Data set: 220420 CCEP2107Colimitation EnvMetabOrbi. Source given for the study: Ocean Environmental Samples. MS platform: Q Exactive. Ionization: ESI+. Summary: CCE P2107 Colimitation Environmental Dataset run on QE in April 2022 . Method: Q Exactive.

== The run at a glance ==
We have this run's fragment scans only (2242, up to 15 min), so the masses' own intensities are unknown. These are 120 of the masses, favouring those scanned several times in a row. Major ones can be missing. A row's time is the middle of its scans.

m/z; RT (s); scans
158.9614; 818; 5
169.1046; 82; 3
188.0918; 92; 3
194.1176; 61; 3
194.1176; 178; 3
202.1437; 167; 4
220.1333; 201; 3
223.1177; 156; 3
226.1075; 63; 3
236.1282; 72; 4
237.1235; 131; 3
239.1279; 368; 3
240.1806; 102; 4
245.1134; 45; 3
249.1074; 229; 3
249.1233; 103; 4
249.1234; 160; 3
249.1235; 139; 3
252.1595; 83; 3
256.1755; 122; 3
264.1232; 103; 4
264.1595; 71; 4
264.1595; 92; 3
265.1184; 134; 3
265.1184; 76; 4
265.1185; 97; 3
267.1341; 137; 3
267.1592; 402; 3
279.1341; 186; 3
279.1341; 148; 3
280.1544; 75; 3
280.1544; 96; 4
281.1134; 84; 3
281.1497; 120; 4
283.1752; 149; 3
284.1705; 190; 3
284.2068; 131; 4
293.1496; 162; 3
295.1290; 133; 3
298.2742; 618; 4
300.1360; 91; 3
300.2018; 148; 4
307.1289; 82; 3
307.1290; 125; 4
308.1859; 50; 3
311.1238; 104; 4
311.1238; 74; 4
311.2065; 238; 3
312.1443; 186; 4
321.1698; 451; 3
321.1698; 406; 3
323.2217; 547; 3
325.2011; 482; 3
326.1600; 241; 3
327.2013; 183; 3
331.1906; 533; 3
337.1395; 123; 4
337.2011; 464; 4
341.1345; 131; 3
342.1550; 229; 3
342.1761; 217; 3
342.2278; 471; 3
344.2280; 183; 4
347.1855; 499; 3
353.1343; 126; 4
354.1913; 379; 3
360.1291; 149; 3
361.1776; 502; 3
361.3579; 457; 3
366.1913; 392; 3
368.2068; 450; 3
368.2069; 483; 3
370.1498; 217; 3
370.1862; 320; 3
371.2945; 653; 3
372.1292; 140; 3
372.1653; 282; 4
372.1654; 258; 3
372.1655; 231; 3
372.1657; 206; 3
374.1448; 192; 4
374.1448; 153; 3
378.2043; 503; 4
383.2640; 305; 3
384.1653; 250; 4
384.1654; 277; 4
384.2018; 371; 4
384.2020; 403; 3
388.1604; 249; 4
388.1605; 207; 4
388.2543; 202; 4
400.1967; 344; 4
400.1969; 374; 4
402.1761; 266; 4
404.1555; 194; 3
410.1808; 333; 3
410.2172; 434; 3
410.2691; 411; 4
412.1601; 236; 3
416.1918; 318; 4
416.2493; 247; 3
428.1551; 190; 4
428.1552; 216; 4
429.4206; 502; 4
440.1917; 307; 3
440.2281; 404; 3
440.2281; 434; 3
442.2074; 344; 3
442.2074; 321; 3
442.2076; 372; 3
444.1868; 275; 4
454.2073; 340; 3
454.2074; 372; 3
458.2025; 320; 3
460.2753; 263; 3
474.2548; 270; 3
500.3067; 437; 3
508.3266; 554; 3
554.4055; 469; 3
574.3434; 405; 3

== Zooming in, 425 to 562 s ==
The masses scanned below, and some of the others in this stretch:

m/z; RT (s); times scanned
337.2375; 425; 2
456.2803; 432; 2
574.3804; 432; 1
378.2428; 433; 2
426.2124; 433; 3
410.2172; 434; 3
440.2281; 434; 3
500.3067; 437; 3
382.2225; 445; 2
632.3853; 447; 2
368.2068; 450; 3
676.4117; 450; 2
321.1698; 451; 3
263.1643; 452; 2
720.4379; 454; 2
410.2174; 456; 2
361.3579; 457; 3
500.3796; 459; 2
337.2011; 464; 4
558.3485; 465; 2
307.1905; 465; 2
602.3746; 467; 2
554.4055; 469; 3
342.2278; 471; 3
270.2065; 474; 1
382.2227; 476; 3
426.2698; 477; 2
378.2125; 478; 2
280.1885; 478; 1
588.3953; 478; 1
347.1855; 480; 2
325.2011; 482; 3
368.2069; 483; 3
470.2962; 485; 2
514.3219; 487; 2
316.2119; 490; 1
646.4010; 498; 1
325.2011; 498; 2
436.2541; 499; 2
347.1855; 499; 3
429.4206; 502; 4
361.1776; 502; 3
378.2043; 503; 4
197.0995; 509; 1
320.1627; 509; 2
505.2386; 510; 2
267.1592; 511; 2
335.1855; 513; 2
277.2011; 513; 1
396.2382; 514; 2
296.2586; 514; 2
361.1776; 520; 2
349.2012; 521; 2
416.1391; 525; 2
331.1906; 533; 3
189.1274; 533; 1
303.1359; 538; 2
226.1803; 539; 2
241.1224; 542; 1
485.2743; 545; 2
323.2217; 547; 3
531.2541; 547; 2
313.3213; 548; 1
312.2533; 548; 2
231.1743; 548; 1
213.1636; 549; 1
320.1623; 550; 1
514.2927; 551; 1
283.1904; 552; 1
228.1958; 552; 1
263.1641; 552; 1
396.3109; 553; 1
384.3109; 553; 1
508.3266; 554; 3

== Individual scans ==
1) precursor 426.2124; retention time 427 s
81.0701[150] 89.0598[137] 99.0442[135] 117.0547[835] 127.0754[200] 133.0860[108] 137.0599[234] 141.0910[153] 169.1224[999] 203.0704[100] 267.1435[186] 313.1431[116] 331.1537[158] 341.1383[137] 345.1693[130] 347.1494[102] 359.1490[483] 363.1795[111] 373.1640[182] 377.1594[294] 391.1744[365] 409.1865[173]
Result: C21H32NO8+; most likely C21H28O8 as [M+NH4]+. No structure assigned.
Annotated peaks: 81.0701 C6H9+; 89.0598 C4H9O2+; 99.0442 C5H7O2+; 117.0547 C5H9O3+; 127.0754 C7H11O2+; 133.0860 C6H13O3+; 137.0599 C8H9O2+; 141.0910 C8H13O2+; 169.1224 C10H17O2+; 203.0704 C12H11O3+; 267.1435 C11H23O7+; 313.1431 C19H21O4+; 331.1537 C19H23O5+; 341.1383 C20H21O5+; 345.1693 C20H25O5+; 347.1494 C19H23O6+; 359.1490 C20H23O6+; 363.1795 C20H27O6+; 373.1640 C21H25O6+; 377.1594 C20H25O7+; 391.1744 C21H27O7+; 409.1865 C21H29O8+

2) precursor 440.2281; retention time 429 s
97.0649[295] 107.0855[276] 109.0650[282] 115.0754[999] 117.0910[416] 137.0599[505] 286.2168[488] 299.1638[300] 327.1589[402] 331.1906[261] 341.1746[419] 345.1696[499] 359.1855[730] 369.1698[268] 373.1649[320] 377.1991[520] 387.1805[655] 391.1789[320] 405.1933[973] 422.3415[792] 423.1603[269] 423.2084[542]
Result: Ion formula C22H34NO8+; adduct and structure open.
Annotated peaks: 97.0649 C6H9O+; 107.0855 C8H11+; 109.0650 C7H9O+; 115.0754 C6H11O2+; 117.0910 C6H13O2+; 137.0599 C8H9O2+; 286.2168 C19H28NO+; 299.1638 C19H23O3+; 327.1589 C20H23O4+; 331.1906 C20H27O4+; 341.1746 C21H25O4+; 345.1696 C20H25O5+; 359.1855 C21H27O5+; 369.1698 C22H25O5+; 373.1649 C21H25O6+; 387.1805 C22H27O6+

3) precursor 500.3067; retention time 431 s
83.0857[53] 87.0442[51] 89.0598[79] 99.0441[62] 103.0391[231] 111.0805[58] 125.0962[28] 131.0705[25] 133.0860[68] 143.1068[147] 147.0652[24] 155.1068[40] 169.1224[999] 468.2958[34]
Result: C22H46NO11+; most likely C22H42O11 as [M+NH4]+. No structure assigned. Class: Carboxylic acids and derivatives.
Annotated peaks: 83.0857 C6H11+; 87.0442 C4H7O2+; 89.0598 C4H9O2+; 99.0441 C5H7O2+; 103.0391 C4H7O3+; 111.0805 C7H11O+; 133.0860 C6H13O3+; 143.1068 C8H15O2+; 155.1068 C9H15O2+; 169.1224 C10H17O2+

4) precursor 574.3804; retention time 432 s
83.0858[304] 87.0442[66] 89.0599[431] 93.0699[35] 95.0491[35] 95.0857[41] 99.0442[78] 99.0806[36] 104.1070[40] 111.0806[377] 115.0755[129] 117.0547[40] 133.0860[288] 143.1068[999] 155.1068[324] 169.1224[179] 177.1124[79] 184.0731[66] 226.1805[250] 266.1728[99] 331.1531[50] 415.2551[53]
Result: Ion formula C26H56NO12+; adduct and structure open.
Annotated peaks: 83.0858 C6H11+; 87.0442 C4H7O2+; 89.0599 C4H9O2+; 95.0857 C7H11+; 99.0442 C5H7O2+; 111.0806 C7H11O+; 115.0755 C6H11O2+; 133.0860 C6H13O3+; 143.1068 C8H15O2+; 155.1068 C9H15O2+; 169.1224 C10H17O2+; 177.1124 C8H17O4+; 226.1805 C13H24NO2+; 415.2551 C18H39O10+

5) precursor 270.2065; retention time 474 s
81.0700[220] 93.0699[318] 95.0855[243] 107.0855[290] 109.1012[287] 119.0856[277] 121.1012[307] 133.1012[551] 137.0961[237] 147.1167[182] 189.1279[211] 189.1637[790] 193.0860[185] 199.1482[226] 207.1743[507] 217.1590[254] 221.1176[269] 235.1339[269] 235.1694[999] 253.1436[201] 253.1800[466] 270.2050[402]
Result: C15H28NO3+; most likely C15H24O3 as [M+NH4]+. No structure assigned.
Annotated peaks: 81.0700 C6H9+; 93.0699 C7H9+; 95.0855 C7H11+; 107.0855 C8H11+; 109.1012 C8H13+; 119.0856 C9H11+; 121.1012 C9H13+; 133.1012 C10H13+; 137.0961 C9H13O+; 147.1167 C11H15+; 189.1279 C13H17O+; 189.1637 C14H21+; 199.1482 C15H19+; 207.1743 C14H23O+; 217.1590 C15H21O+; 235.1694 C15H23O2+; 253.1800 C15H25O3+; 270.2050 C15H28NO3+ precursor

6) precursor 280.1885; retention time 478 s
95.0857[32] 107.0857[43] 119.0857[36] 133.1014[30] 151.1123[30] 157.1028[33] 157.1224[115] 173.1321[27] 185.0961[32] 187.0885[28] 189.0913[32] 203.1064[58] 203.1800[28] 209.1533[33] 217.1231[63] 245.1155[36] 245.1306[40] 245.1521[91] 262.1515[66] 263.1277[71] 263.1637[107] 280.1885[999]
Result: Ion formula C14H27NNaO3+; adduct and structure open. This ion alone may not settle the call.

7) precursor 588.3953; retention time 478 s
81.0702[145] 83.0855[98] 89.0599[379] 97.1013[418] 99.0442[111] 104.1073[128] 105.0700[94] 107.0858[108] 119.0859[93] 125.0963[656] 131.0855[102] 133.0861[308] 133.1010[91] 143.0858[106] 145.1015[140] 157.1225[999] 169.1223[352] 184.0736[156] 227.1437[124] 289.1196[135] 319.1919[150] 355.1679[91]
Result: C27H58NO12+; most likely C27H54O12 as [M+NH4]+. No structure assigned.
Annotated peaks: 81.0702 C6H9+; 83.0855 C6H11+; 89.0599 C4H9O2+; 97.1013 C7H13+; 99.0442 C5H7O2+; 105.0700 C8H9+; 107.0858 C8H11+; 119.0859 C9H11+; 125.0963 C8H13O+; 131.0855 C10H11+; 133.0861 C6H13O3+; 133.1010 C10H13+; 143.0858 C11H11+; 145.1015 C11H13+; 157.1225 C9H17O2+; 169.1223 C10H17O2+; 227.1437 C16H19O+

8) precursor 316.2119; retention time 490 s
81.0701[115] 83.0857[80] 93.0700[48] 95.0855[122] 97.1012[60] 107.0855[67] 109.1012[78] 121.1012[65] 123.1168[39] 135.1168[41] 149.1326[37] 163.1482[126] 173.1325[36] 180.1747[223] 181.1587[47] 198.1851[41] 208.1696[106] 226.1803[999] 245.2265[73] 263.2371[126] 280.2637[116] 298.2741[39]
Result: C16H30NO5+; most likely C16H29NO5 as [M+H]+. No structure assigned.
Annotated peaks: 81.0701 C6H9+; 83.0857 C6H11+; 93.0700 C7H9+; 95.0855 C7H11+; 97.1012 C7H13+; 107.0855 C8H11+; 109.1012 C8H13+; 121.1012 C9H13+; 135.1168 C10H15+; 163.1482 C12H19+; 180.1747 C12H22N+; 181.1587 C12H21O+; 198.1851 C12H24NO+; 208.1696 C13H22NO+; 226.1803 C13H24NO2+
Candidates for C16H29NO5 [M+H]+, with the chance of each: 19% CC(NC(=O)CCCCCCCCCCCC(=O)O)C(=O)O (in silico); 81% something else

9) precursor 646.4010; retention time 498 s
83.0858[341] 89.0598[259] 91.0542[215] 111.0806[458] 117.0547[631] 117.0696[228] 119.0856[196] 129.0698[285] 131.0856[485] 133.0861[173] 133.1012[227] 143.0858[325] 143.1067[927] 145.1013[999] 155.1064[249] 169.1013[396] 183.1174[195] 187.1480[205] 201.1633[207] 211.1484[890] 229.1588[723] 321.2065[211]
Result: C29H60NO14+; most likely C29H56O14 as [M+NH4]+. No structure assigned. A better scan would help confirm this.
Annotated peaks: 83.0858 C6H11+; 89.0598 C4H9O2+; 91.0542 C7H7+; 111.0806 C7H11O+; 117.0547 C5H9O3+; 117.0696 C9H9+; 119.0856 C9H11+; 129.0698 C10H9+; 131.0856 C10H11+; 133.0861 C6H13O3+; 133.1012 C10H13+; 143.0858 C11H11+; 143.1067 C8H15O2+; 145.1013 C11H13+; 155.1064 C9H15O2+; 169.1013 C13H13+; 183.1174 C14H15+; 187.1480 C14H19+; 201.1633 C15H21+; 211.1484 C16H19+; 229.1588 C16H21O+; 321.2065 C19H29O4+

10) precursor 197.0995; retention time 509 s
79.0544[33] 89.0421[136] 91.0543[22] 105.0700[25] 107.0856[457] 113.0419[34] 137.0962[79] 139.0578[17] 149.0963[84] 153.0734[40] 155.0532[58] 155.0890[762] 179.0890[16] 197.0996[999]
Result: Ion formula C11H17OS+; adduct and structure open.
Annotated peaks: 79.0544 C6H7+; 89.0421 C4H9S+; 107.0856 C8H11+; 113.0419 C6H9S+; 137.0962 C9H13O+; 149.0963 C10H13O+; 153.0734 C9H13S+; 155.0532 C8H11OS+; 155.0890 C9H15S+; 197.0996 C11H17OS+ precursor

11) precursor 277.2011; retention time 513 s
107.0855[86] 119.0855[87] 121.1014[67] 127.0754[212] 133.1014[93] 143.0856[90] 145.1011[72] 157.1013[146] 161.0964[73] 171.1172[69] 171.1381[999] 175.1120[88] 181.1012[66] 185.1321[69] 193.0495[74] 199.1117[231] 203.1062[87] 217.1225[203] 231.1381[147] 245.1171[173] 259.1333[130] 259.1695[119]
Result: C14H29O5+; most likely C14H28O5 as [M+H]+. No structure assigned.
Annotated peaks: 107.0855 C8H11+; 119.0855 C9H11+; 121.1014 C9H13+; 127.0754 C7H11O2+; 133.1014 C10H13+; 143.0856 C11H11+; 145.1011 C11H13+; 161.0964 C11H13O+; 171.1381 C10H19O2+; 175.1120 C12H15O+
Candidates for C14H28O5 [M+H]+, with the chance of each: 18% 2-[2-(2-hydroxyethoxy)ethoxy]ethyl octanoate, CCCCCCCC(=O)OCCOCCOCCO; 82% something else

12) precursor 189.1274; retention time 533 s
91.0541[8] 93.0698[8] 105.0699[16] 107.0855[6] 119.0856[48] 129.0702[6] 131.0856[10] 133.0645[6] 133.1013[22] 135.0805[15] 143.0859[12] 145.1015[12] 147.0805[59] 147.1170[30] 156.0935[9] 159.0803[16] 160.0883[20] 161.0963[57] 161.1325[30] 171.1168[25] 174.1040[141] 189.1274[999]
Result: Ion formula C13H17O+; adduct and structure open.
Annotated peaks: 91.0541 C7H7+; 93.0698 C7H9+; 105.0699 C8H9+; 107.0855 C8H11+; 119.0856 C9H11+; 129.0702 C10H9+; 131.0856 C10H11+; 133.0645 C9H9O+; 133.1013 C10H13+; 135.0805 C9H11O+; 143.0859 C11H11+; 145.1015 C11H13+; 147.0805 C10H11O+; 147.1170 C11H15+; 159.0803 C11H11O+; 160.0883 C11H12O+•; 161.0963 C11H13O+; 161.1325 C12H17+; 171.1168 C13H15+; 174.1040 C12H14O+•; 189.1274 C13H17O+ precursor

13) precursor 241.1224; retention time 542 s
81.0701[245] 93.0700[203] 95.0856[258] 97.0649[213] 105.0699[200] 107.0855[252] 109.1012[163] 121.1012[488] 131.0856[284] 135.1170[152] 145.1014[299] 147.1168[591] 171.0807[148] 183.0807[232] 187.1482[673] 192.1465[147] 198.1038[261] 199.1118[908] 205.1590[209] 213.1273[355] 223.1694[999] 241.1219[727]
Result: Ion formula C16H17O2+; adduct and structure open.
Annotated peaks: 81.0701 C6H9+; 93.0700 C7H9+; 95.0856 C7H11+; 97.0649 C6H9O+; 105.0699 C8H9+; 107.0855 C8H11+; 109.1012 C8H13+; 121.1012 C9H13+; 131.0856 C10H11+; 145.1014 C11H13+; 171.0807 C12H11O+; 183.0807 C13H11O+; 198.1038 C14H14O+•; 199.1118 C14H15O+; 213.1273 C15H17O+; 241.1219 C16H17O2+ precursor

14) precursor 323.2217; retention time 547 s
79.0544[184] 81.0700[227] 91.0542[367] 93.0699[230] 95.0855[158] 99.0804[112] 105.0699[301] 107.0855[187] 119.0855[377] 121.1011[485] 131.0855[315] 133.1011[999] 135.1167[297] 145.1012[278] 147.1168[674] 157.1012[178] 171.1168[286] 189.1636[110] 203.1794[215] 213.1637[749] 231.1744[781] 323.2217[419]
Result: Ion formula C19H31O4+; adduct and structure open.
Annotated peaks: 79.0544 C6H7+; 81.0700 C6H9+; 91.0542 C7H7+; 93.0699 C7H9+; 95.0855 C7H11+; 99.0804 C6H11O+; 105.0699 C8H9+; 107.0855 C8H11+; 119.0855 C9H11+; 121.1011 C9H13+; 131.0855 C10H11+; 133.1011 C10H13+; 135.1167 C10H15+; 145.1012 C11H13+; 147.1168 C11H15+; 157.1012 C12H13+; 171.1168 C13H15+; 189.1636 C14H21+; 203.1794 C15H23+; 213.1637 C16H21+; 231.1744 C16H23O+; 323.2217 C19H31O4+ precursor

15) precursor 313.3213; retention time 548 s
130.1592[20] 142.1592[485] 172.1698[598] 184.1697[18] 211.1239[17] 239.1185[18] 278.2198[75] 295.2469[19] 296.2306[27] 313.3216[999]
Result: C19H41N2O+; most likely C19H40N2O as [M+H]+. No structure assigned. Class: Carboxylic acids and derivatives.
Annotated peaks: 142.1592 C9H20N+; 172.1698 C10H22NO+; 313.3216 C19H41N2O+ precursor
Candidates for C19H40N2O [M+H]+, with the chance of each: 10% CCCCCCCCNCCC(=O)NCCCCCCCC (in silico); 90% something else

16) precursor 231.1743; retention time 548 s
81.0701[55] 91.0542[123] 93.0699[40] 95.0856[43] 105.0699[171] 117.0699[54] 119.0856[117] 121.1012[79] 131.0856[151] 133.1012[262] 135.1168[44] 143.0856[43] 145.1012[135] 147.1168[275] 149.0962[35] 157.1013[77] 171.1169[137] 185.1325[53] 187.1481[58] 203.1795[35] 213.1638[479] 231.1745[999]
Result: Ion formula C16H23O+; adduct and structure open.
Annotated peaks: 81.0701 C6H9+; 91.0542 C7H7+; 93.0699 C7H9+; 95.0856 C7H11+; 105.0699 C8H9+; 117.0699 C9H9+; 119.0856 C9H11+; 121.1012 C9H13+; 131.0856 C10H11+; 133.1012 C10H13+; 135.1168 C10H15+; 143.0856 C11H11+; 145.1012 C11H13+; 147.1168 C11H15+; 149.0962 C10H13O+; 157.1013 C12H13+; 171.1169 C13H15+; 185.1325 C14H17+; 187.1481 C14H19+; 203.1795 C15H23+; 213.1638 C16H21+; 231.1745 C16H23O+ precursor

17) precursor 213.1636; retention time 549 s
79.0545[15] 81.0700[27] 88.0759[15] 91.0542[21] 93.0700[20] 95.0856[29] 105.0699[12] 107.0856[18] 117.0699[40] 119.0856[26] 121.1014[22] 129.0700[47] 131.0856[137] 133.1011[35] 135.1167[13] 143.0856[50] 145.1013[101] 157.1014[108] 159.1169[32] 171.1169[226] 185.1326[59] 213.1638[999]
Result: Ion formula C16H21+; adduct and structure open.
Annotated peaks: 79.0545 C6H7+; 81.0700 C6H9+; 91.0542 C7H7+; 93.0700 C7H9+; 95.0856 C7H11+; 105.0699 C8H9+; 107.0856 C8H11+; 117.0699 C9H9+; 119.0856 C9H11+; 121.1014 C9H13+; 129.0700 C10H9+; 131.0856 C10H11+; 133.1011 C10H13+; 135.1167 C10H15+; 143.0856 C11H11+; 145.1013 C11H13+; 157.1014 C12H13+; 159.1169 C12H15+; 171.1169 C13H15+; 185.1326 C14H17+; 213.1638 C16H21+ precursor

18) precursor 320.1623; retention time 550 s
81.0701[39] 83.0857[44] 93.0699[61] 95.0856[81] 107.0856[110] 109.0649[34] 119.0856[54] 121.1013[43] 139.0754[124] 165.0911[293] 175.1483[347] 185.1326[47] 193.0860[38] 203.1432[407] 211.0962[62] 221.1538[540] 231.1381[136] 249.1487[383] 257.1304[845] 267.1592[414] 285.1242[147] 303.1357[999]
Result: Ion formula C15H27ClNO4+; adduct and structure open.
Annotated peaks: 83.0857 C6H11+; 93.0699 C7H9+; 95.0856 C7H11+; 107.0856 C8H11+; 119.0856 C9H11+; 121.1013 C9H13+; 139.0754 C8H11O2+; 165.0911 C10H13O2+; 175.1483 C13H19+; 185.1326 C14H17+; 203.1432 C14H19O+; 221.1538 C14H21O2+; 257.1304 C14H22ClO2+; 303.1357 C15H24ClO4+

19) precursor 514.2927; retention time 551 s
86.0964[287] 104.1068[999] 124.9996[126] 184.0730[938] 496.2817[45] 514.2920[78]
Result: Level 3: LPC 18:5 | C26H44NO7P | [M+H]+.
Annotated peaks: 86.0964 C5H12N+; 104.1068 C5H14NO+; 124.9996 C2H6O4P+; 184.0730 C5H15NO4P+; 496.2817 C26H43NO6P+; 514.2920 C26H45NO7P+ precursor

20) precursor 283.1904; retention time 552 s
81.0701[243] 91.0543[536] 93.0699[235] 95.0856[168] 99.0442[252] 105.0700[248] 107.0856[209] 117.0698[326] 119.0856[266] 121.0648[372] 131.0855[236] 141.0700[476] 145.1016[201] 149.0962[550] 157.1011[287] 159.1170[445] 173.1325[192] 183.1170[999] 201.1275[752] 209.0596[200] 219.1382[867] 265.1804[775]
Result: C16H27O4+; most likely C16H26O4 as [M+H]+. No structure assigned.
Annotated peaks: 81.0701 C6H9+; 91.0543 C7H7+; 93.0699 C7H9+; 95.0856 C7H11+; 99.0442 C5H7O2+; 105.0700 C8H9+; 107.0856 C8H11+; 117.0698 C9H9+; 119.0856 C9H11+; 121.0648 C8H9O+; 131.0855 C10H11+; 141.0700 C11H9+; 145.1016 C11H13+; 149.0962 C10H13O+; 173.1325 C13H17+; 183.1170 C14H15+; 201.1275 C14H17O+; 219.1382 C14H19O2+; 265.1804 C16H25O3+

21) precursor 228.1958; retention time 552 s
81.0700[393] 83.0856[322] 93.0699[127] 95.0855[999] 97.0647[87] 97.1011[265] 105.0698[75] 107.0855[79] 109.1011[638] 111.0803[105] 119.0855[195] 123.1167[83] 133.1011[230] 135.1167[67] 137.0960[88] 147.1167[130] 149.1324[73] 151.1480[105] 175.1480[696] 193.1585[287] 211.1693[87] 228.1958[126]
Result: Ion formula C13H26NO2+; adduct and structure open. Class: Fatty Acyls.
Annotated peaks: 81.0700 C6H9+; 83.0856 C6H11+; 93.0699 C7H9+; 95.0855 C7H11+; 97.0647 C6H9O+; 97.1011 C7H13+; 105.0698 C8H9+; 107.0855 C8H11+; 109.1011 C8H13+; 111.0803 C7H11O+; 119.0855 C9H11+; 123.1167 C9H15+; 133.1011 C10H13+; 135.1167 C10H15+; 147.1167 C11H15+; 149.1324 C11H17+; 151.1480 C11H19+; 175.1480 C13H19+; 193.1585 C13H21O+; 211.1693 C13H23O2+; 228.1958 C13H26NO2+ precursor

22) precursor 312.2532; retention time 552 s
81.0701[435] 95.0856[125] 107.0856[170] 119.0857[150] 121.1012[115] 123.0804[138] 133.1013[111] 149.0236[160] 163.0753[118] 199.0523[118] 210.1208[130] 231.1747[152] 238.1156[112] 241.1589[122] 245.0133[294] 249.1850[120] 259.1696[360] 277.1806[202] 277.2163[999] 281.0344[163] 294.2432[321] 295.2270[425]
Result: Ion formula C18H34NO3+; adduct and structure open.
Annotated peaks: 81.0701 C6H9+; 95.0856 C7H11+; 107.0856 C8H11+; 119.0857 C9H11+; 121.1012 C9H13+; 123.0804 C8H11O+; 133.1013 C10H13+; 163.0753 C10H11O2+; 231.1747 C16H23O+; 249.1850 C16H25O2+; 277.2163 C18H29O2+; 294.2432 C18H32NO2+; 295.2270 C18H31O3+

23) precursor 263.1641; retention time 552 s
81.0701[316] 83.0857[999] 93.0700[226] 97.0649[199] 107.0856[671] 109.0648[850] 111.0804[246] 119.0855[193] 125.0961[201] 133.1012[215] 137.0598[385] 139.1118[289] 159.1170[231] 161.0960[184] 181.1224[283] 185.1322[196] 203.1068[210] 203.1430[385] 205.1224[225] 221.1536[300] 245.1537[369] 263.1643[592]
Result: Ion formula C16H23O3+; adduct and structure open.
Annotated peaks: 81.0701 C6H9+; 83.0857 C6H11+; 93.0700 C7H9+; 97.0649 C6H9O+; 107.0856 C8H11+; 109.0648 C7H9O+; 111.0804 C7H11O+; 119.0855 C9H11+; 125.0961 C8H13O+; 133.1012 C10H13+; 137.0598 C8H9O2+; 139.1118 C9H15O+; 159.1170 C12H15+; 161.0960 C11H13O+; 181.1224 C11H17O2+; 185.1322 C14H17+; 203.1068 C13H15O2+; 203.1430 C14H19O+; 205.1224 C13H17O2+; 221.1536 C14H21O2+; 245.1537 C16H21O2+; 263.1643 C16H23O3+ precursor

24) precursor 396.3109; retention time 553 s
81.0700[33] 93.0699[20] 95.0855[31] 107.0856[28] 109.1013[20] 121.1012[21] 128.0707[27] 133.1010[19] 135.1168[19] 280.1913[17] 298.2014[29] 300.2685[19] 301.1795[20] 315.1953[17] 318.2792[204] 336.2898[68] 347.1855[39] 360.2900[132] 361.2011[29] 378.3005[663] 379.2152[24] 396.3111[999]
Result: Ion formula C23H42NO4+; adduct and structure open.
Annotated peaks: 81.0700 C6H9+; 95.0855 C7H11+; 107.0856 C8H11+; 128.0707 C6H10NO2+; 298.2014 C16H28NO4+; 318.2792 C21H36NO+; 336.2898 C21H38NO2+; 360.2900 C23H38NO2+; 378.3005 C23H40NO3+; 396.3111 C23H42NO4+ precursor

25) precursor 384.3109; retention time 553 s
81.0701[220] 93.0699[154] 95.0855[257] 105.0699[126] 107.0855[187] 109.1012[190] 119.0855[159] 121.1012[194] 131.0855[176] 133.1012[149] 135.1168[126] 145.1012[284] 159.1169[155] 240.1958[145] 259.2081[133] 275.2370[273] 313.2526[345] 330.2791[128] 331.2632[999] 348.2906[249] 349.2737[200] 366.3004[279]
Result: Ion formula C22H42NO4+; adduct and structure open.
Annotated peaks: 81.0701 C6H9+; 93.0699 C7H9+; 95.0855 C7H11+; 105.0699 C8H9+; 107.0855 C8H11+; 109.1012 C8H13+; 119.0855 C9H11+; 121.1012 C9H13+; 131.0855 C10H11+; 133.1012 C10H13+; 135.1168 C10H15+; 145.1012 C11H13+; 159.1169 C12H15+; 240.1958 C14H26NO2+; 275.2370 C19H31O+; 313.2526 C22H33O+; 330.2791 C22H36NO+; 331.2632 C22H35O2+; 348.2906 C22H38NO2+; 349.2737 C22H37O3+; 366.3004 C22H40NO3+

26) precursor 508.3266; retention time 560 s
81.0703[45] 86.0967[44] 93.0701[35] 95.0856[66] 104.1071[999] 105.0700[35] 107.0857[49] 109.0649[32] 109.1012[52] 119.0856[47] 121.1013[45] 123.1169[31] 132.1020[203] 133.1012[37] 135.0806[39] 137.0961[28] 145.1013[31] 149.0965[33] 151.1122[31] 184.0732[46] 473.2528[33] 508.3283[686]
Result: Best ion formula, uncertain: C28H46NO7+. A better scan would help confirm this.
Annotated peaks: 81.0703 C6H9+; 86.0967 C5H12N+; 95.0856 C7H11+; 104.1071 C5H14NO+; 107.0857 C8H11+; 109.1012 C8H13+; 119.0856 C9H11+; 121.1013 C9H13+; 132.1020 C6H14NO2+; 508.3283 C28H46NO7+ precursor

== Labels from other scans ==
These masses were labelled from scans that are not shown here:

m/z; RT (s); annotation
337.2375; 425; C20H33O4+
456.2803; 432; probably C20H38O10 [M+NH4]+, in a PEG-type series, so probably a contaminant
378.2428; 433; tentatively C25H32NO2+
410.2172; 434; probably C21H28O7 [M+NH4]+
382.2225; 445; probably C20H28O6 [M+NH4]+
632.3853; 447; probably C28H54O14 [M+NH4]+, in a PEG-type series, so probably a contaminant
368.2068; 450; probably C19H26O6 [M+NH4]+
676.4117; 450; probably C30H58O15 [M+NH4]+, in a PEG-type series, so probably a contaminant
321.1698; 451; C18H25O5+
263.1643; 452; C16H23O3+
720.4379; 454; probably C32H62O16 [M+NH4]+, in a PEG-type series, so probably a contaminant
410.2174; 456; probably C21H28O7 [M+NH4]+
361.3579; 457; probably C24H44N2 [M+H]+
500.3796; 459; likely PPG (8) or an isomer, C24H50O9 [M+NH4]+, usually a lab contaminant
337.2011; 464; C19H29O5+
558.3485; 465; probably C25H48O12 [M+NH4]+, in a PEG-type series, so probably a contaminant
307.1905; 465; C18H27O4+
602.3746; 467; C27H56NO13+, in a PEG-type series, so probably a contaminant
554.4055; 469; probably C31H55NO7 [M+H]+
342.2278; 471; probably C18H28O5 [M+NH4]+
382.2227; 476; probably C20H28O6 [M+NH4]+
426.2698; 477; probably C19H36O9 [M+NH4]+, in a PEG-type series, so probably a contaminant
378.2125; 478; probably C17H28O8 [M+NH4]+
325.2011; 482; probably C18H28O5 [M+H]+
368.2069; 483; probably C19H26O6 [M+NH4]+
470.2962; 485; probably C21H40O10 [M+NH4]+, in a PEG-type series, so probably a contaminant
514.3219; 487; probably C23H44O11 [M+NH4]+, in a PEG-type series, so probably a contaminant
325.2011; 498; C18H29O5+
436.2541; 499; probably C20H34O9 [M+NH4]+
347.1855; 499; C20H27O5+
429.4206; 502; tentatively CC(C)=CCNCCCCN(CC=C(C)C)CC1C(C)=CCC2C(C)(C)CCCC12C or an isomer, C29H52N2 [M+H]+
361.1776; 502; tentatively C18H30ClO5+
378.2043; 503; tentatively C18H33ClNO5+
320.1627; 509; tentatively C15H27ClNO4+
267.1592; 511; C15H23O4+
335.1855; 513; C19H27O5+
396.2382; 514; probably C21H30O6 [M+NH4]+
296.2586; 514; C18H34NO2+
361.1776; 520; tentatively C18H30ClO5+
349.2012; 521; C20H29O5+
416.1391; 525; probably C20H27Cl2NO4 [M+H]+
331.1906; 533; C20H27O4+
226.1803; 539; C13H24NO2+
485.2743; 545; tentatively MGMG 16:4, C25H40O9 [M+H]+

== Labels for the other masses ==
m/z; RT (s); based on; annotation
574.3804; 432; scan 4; C26H56NO12+, in a PEG-type series, so probably a contaminant
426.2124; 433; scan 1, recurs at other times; probably C21H28O8 [M+NH4]+ (perhaps background, or a peak's tail)
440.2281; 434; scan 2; C22H34NO8+
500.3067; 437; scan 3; probably C22H42O11 [M+NH4]+, in a PEG-type series, so probably a contaminant
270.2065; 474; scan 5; probably C15H24O3 [M+NH4]+
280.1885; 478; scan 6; probably C14H27NNaO3+
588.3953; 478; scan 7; probably C27H54O12 [M+NH4]+
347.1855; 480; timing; probably [M+H-H2O]+ of the molecule that gives 382.2227 (C20H28O6)
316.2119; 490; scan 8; probably C16H29NO5 [M+H]+
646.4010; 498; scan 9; probably C29H56O14 [M+NH4]+, in a PEG-type series, so probably a contaminant
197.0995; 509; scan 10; C11H17OS+
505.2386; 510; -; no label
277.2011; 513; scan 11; probably C14H28O5 [M+H]+
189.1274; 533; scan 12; C13H17O+
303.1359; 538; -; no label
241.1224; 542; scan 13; C16H17O2+
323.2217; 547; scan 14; C19H31O4+
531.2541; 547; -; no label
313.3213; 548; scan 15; probably C19H40N2O [M+H]+
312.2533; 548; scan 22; C18H34NO3+
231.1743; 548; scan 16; C16H23O+
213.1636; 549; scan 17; C16H21+
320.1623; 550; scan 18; C15H27ClNO4+
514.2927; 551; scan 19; LPC 18:5, C26H44NO7P [M+H]+
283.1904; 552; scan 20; probably C16H26O4 [M+H]+
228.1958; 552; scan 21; C13H26NO2+
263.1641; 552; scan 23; C16H23O3+
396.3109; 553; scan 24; C23H42NO4+
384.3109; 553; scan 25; C22H42NO4+
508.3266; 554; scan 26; tentatively C28H46NO7+

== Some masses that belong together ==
- At 476 s, 2 masses probably come from one molecule, C20H28O6: 382.2227 [M+NH4]+ and 347.1855 [M+H-H2O]+.